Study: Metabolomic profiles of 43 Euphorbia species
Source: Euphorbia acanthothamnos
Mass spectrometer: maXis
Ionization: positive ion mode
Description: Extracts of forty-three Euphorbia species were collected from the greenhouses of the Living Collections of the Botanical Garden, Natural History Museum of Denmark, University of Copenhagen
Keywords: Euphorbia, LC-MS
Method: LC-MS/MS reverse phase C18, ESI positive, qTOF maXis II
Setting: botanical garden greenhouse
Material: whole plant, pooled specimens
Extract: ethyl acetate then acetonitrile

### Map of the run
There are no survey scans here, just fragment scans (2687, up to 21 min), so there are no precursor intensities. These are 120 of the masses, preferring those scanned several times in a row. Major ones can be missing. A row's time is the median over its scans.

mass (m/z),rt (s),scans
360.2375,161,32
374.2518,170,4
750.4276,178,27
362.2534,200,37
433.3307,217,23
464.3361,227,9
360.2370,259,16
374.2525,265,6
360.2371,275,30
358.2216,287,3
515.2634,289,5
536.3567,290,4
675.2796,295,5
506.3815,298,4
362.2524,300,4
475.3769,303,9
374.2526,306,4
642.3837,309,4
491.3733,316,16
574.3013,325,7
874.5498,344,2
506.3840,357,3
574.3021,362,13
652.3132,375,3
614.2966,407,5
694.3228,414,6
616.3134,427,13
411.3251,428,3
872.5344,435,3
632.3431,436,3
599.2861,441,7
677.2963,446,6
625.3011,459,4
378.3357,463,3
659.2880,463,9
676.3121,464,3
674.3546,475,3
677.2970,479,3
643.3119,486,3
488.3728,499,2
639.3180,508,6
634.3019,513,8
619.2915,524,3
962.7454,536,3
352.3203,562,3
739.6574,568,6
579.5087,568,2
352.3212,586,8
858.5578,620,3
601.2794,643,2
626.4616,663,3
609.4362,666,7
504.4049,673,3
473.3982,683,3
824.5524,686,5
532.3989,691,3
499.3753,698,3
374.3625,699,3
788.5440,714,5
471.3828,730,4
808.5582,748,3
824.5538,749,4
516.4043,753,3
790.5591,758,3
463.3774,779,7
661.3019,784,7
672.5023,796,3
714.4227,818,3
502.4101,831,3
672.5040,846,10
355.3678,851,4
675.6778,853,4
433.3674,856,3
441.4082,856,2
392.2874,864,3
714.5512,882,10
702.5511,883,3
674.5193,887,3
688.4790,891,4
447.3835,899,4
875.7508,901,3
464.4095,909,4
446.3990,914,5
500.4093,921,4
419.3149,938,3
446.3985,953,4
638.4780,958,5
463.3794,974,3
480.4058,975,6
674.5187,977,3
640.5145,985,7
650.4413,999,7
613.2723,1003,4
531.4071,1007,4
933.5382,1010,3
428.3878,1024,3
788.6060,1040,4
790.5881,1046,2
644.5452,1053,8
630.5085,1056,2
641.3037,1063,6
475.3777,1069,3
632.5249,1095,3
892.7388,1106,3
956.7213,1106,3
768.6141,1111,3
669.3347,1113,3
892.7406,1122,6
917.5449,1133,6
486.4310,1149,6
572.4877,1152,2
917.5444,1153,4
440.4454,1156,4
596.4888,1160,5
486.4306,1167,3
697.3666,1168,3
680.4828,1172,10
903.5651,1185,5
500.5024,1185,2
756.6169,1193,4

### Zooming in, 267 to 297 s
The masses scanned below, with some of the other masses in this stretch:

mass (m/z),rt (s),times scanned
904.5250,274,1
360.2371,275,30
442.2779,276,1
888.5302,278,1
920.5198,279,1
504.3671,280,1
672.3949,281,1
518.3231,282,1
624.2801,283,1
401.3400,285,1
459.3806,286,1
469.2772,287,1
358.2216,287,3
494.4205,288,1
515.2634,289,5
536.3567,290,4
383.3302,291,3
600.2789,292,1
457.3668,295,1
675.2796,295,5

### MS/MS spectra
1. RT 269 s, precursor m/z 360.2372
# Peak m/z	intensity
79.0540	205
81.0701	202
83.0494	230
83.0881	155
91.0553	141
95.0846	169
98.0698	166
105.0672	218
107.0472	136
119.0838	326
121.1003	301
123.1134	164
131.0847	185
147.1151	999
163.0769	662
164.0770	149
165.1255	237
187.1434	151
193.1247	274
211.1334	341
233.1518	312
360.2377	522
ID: Best ion formula, uncertain: C18H34NO6+. (p = 0.52).
Annotated peaks: 79.0540 C6H7+; 81.0701 C6H9+; 83.0494 C5H7O+; 95.0846 C7H11+; 119.0838 C9H11+; 131.0847 C10H11+; 147.1151 C11H15+; 165.1255 C11H17O+; 211.1334 C15H17N+•; 233.1518 C15H21O2+; 360.2377 precursor

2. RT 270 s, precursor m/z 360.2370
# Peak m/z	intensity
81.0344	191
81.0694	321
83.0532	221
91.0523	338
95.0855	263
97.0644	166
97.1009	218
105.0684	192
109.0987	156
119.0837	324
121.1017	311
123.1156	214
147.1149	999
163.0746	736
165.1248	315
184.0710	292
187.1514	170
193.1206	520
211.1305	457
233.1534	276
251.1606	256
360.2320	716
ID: By mass alone: 123.1156 C9H15+, 97.1009 C7H13+, 97.0644 C6H9O+, 95.0855 C7H11+, 81.0694 C6H9+.

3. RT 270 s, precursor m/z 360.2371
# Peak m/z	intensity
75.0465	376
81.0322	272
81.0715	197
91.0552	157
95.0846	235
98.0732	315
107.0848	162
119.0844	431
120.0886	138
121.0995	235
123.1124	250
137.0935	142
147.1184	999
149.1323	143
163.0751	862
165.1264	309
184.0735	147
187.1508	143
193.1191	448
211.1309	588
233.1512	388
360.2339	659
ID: Best ion formula, uncertain: C18H34NO6+. A better scan would help confirm this. (p = 0.78).
Annotated peaks: 81.0322 C5H5O+; 95.0846 C7H11+; 107.0848 C8H11+; 119.0844 C9H11+; 149.1323 C11H17+; 163.0751 C10H11O2+; 165.1264 C11H17O+; 211.1309 C12H19O3+; 233.1512 C15H21O2+; 360.2339 precursor

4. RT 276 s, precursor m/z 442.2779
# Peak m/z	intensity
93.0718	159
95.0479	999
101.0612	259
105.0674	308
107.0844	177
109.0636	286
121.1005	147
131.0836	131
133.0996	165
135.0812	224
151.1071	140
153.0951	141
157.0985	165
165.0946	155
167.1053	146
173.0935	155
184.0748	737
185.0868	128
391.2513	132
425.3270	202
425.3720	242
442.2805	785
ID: By mass alone: 151.1071 C5H15N2O3+, 133.0996 C10H13+, 107.0844 C8H11+.

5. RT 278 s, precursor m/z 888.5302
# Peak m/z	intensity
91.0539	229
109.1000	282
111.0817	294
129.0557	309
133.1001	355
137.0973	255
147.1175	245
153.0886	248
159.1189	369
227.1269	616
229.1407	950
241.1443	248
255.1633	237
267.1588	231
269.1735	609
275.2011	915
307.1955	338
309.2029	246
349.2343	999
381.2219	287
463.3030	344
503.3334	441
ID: By mass alone: 133.1001 C10H13+, 109.1000 C8H13+, 91.0539 C7H7+. Possible markers: 91.0539 (benzyl or tropylium).

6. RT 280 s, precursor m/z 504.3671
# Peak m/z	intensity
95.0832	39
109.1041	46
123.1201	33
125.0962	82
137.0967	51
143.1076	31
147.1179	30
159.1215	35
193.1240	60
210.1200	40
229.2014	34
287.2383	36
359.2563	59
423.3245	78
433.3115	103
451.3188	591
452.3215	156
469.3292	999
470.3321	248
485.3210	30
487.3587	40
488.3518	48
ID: Ion formula C30H50NO5+; adduct and structure open. (p = 0.99).
Annotated peaks: 125.0962 C8H13O+; 359.2563 C23H35O3+; 423.3245 C29H43O2+; 451.3188 C30H43O3+; 469.3292 C30H45O4+

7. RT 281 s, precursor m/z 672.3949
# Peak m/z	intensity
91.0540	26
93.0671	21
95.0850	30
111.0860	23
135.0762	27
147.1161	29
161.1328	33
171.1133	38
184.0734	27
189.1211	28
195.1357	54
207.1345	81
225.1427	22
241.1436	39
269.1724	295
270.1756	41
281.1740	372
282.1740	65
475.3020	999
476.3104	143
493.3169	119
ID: Best ion formula, uncertain: C34H58NO12+. (p = 0.57).
Annotated peaks: 195.1357 C12H19O2+; 269.1724 C15H25O4+; 281.1740 C16H25O4+; 475.3020 C28H43O6+; 476.3104 C28H44O6+•; 493.3169 C31H43NO4+•

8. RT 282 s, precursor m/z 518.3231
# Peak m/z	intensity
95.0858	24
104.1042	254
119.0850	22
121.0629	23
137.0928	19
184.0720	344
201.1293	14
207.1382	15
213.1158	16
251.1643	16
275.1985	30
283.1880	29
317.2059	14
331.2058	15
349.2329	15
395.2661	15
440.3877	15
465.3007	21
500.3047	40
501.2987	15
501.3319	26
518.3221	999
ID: Likely formula C26H48NO7P ([M+H]+, ion C26H49NO7P+). (p = 0.82).
Annotated peaks: 95.0858 C7H11+; 119.0850 C9H11+; 184.0720 C5H15NO4P+; 275.1985 C18H27O2+; 283.1880 C16H27O4+; 518.3221 precursor

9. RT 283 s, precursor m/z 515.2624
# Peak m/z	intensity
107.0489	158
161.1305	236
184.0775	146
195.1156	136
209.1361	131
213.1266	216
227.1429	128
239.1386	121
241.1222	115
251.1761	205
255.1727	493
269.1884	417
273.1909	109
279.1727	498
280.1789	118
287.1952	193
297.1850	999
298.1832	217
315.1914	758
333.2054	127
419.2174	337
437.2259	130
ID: By mass alone: 107.0489 C7H7O+.

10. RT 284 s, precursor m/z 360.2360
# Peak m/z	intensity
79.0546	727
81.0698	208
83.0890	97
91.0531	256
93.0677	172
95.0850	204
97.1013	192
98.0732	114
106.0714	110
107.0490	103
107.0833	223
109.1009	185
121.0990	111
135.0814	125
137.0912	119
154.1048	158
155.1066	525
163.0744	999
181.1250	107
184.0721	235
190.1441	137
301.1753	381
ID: Best ion formula, uncertain: C18H34NO6+. A better scan would help confirm this. (p = 0.78).
Annotated peaks: 79.0546 C6H7+; 81.0698 C6H9+; 91.0531 C7H7+; 95.0850 C7H11+; 97.1013 C7H13+; 107.0490 C7H7O+; 109.1009 C8H13+; 155.1066 C9H15O2+; 163.0744 C10H11O2+

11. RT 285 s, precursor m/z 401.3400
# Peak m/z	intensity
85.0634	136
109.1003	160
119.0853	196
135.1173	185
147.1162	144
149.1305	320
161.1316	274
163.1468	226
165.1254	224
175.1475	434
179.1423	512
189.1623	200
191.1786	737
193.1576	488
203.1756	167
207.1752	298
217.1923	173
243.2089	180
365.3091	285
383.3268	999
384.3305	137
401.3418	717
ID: Formula candidates: C27H45O2+, score 0.95. If C27H45O2+: assigned product ions: 383.3268 C27H43O+, 243.2089 C18H27+, 193.1576 C13H21O+, 191.1786 C14H23+, 189.1623 C14H21+, 179.1423 C12H19O+, 175.1475 C13H19+, 165.1254 C11H17O+, 163.1468 C12H19+, 147.1162 C11H15+, 119.0853 C9H11+, 109.1003 C8H13+, 85.0634 C5H9O+. Precursor loses H2O to 383.3268.

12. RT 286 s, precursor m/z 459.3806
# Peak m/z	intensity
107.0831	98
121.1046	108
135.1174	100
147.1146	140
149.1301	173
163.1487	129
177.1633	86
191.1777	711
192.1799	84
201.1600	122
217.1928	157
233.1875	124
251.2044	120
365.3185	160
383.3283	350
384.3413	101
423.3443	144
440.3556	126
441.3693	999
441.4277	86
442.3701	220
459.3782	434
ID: Best ion formula, uncertain: C30H51O3+. (p = 0.85).
Annotated peaks: 177.1633 C13H21+; 191.1777 C14H23+; 217.1928 C16H25+; 233.1875 C16H25O+; 365.3185 C27H41+; 383.3283 C27H43O+; 441.3693 C30H49O2+; 459.3782 precursor

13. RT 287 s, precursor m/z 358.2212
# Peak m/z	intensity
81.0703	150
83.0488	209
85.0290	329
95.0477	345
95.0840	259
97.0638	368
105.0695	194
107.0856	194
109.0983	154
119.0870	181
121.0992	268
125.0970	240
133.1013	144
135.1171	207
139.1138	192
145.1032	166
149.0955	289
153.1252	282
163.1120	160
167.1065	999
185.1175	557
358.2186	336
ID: Ion formula C18H32NO6+; adduct and structure open.

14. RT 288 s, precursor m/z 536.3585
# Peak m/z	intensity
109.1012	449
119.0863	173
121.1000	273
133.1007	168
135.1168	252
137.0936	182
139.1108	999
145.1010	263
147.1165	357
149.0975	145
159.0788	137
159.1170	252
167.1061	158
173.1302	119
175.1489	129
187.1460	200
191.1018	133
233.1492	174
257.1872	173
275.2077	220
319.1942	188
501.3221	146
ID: Ion formula C30H50NO7+; adduct and structure open. (p = 1.00).
Annotated peaks: 109.1012 C8H13+; 133.1007 C10H13+; 135.1168 C10H15+; 139.1108 C9H15O+; 145.1010 C11H13+; 147.1165 C11H15+; 159.0788 C11H11O+; 167.1061 C10H15O2+; 187.1460 C14H19+; 257.1872 C18H25O+

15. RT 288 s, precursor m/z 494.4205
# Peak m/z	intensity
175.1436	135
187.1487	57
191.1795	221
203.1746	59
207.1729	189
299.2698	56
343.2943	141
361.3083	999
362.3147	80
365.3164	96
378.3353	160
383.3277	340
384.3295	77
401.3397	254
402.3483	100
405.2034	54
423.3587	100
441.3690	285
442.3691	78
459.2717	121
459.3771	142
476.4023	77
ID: Likely formula C30H52O4 ([M+NH4]+, ion C30H56NO4+). (p = 0.85).
Annotated peaks: 207.1729 C14H23O+; 361.3083 C24H41O2+; 365.3164 C27H41+; 378.3353 C24H44NO2+; 383.3277 C27H43O+; 401.3397 C27H45O2+; 402.3483 C27H46O2+•; 423.3587 C30H47O+; 441.3690 C30H49O2+

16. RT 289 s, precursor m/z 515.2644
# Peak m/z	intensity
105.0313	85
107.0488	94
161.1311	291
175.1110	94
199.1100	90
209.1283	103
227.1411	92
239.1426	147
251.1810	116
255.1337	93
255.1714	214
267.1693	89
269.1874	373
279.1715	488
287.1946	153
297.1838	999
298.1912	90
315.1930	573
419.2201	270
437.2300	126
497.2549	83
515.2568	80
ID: Likely formula C29H38O8 ([M+H]+, ion C29H39O8+). (p = 0.95).
Annotated peaks: 107.0488 C7H7O+; 175.1110 C12H15O+; 199.1100 C14H15O+; 227.1411 C16H19O+; 269.1874 C19H25O+; 279.1715 C20H23O+; 297.1838 C20H25O2+; 315.1930 C20H27O3+; 419.2201 C27H31O4+; 437.2300 C27H33O5+; 515.2568 precursor

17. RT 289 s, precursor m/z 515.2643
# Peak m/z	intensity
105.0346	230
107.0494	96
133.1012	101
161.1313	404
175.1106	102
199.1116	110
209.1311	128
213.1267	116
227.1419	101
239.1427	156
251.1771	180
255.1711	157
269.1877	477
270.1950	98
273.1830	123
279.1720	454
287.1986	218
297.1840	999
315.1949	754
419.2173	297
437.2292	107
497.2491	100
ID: Likely formula C29H38O8 ([M+H]+, ion C29H39O8+). (p = 0.95).
Annotated peaks: 107.0494 C7H7O+; 133.1012 C10H13+; 175.1106 C12H15O+; 209.1311 C16H17+; 213.1267 C15H17O+; 227.1419 C16H19O+; 251.1771 C19H23+; 269.1877 C19H25O+; 273.1830 C18H25O2+; 279.1720 C20H23O+; 287.1986 C19H27O2+; 297.1840 C20H25O2+; 419.2173 C27H31O4+; 437.2292 C27H33O5+; 497.2491 C29H37O7+

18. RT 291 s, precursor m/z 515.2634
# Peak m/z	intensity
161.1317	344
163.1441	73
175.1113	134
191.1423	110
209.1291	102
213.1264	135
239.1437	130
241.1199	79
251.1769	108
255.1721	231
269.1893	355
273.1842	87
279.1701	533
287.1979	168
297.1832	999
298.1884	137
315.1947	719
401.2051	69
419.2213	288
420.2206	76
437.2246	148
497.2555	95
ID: Likely formula C29H38O8 ([M+H]+, ion C29H39O8+). (p = 0.95).
Annotated peaks: 175.1113 C12H15O+; 191.1423 C13H19O+; 213.1264 C15H17O+; 241.1199 C16H17O2+; 251.1769 C19H23+; 255.1721 C18H23O+; 269.1893 C19H25O+; 273.1842 C18H25O2+; 287.1979 C19H27O2+; 297.1832 C20H25O2+; 315.1947 C20H27O3+

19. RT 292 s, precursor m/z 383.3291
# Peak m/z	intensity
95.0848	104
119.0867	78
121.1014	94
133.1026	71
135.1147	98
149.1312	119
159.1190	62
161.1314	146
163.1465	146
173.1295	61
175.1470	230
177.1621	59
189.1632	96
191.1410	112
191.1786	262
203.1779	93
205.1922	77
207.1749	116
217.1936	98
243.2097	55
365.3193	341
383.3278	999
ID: Ion formula C27H43O+; adduct and structure open. (p = 0.99).
Annotated peaks: 95.0848 C7H11+; 149.1312 C11H17+; 163.1465 C12H19+; 175.1470 C13H19+; 177.1621 C13H21+; 189.1632 C14H21+; 191.1410 C13H19O+; 191.1786 C14H23+; 203.1779 C15H23+; 217.1936 C16H25+; 243.2097 C18H27+; 365.3193 C27H41+; 383.3278 precursor

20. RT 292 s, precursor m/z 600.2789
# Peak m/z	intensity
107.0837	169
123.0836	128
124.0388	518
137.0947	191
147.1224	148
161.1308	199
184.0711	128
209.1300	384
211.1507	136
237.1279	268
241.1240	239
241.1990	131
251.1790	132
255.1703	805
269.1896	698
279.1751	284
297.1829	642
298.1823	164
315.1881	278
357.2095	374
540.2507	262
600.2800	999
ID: By mass alone: 147.1224 C5H15N4O+, 124.0388 C6H6NO2+.

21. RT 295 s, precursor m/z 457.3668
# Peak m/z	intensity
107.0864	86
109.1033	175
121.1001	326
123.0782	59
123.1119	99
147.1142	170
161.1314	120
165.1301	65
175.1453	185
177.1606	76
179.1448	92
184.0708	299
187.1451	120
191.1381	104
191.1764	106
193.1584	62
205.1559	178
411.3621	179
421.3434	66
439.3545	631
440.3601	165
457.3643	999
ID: Precursor loses H2O to 439.3545, 2 H2O to 421.3434.

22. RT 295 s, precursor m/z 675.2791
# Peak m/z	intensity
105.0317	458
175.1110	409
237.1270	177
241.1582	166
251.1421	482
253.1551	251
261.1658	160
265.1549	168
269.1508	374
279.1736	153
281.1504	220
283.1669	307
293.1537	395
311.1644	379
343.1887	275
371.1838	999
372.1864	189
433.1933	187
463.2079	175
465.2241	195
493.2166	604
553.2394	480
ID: Likely formula C38H42O11 ([M+H]+, ion C38H43O11+). (p = 0.95).
Annotated peaks: 175.1110 C12H15O+; 241.1582 C17H21O+; 251.1421 C18H19O+; 269.1508 C18H21O2+; 279.1736 C20H23O+; 283.1669 C19H23O2+; 343.1887 C21H27O4+; 371.1838 C22H27O5+; 463.2079 C28H31O6+; 465.2241 C28H33O6+; 553.2394 C31H37O9+

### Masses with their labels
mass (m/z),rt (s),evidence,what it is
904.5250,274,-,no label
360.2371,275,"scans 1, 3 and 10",tentatively C18H34NO6+
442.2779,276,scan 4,no label
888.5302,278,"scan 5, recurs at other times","no label (perhaps background, or a peak's tail)"
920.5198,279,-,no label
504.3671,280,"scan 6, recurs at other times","C30H50NO5+ (perhaps background, or a peak's tail)"
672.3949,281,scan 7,tentatively C34H58NO12+
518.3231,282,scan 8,probably C26H48NO7P [M+H]+
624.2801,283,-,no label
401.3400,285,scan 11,no label
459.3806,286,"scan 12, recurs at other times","tentatively C30H51O3+ (perhaps background, or a peak's tail)"
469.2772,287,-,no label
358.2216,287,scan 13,probably C18H32NO6+
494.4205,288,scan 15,probably C30H52O4 [M+NH4]+
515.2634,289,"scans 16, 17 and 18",probably C29H38O8 [M+H]+
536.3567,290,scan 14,C30H50NO7+
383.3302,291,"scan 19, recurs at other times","C27H43O+ (perhaps background, or a peak's tail)"
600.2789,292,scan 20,no label
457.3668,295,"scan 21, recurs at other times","no label (perhaps background, or a peak's tail)"
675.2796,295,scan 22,probably C38H42O11 [M+H]+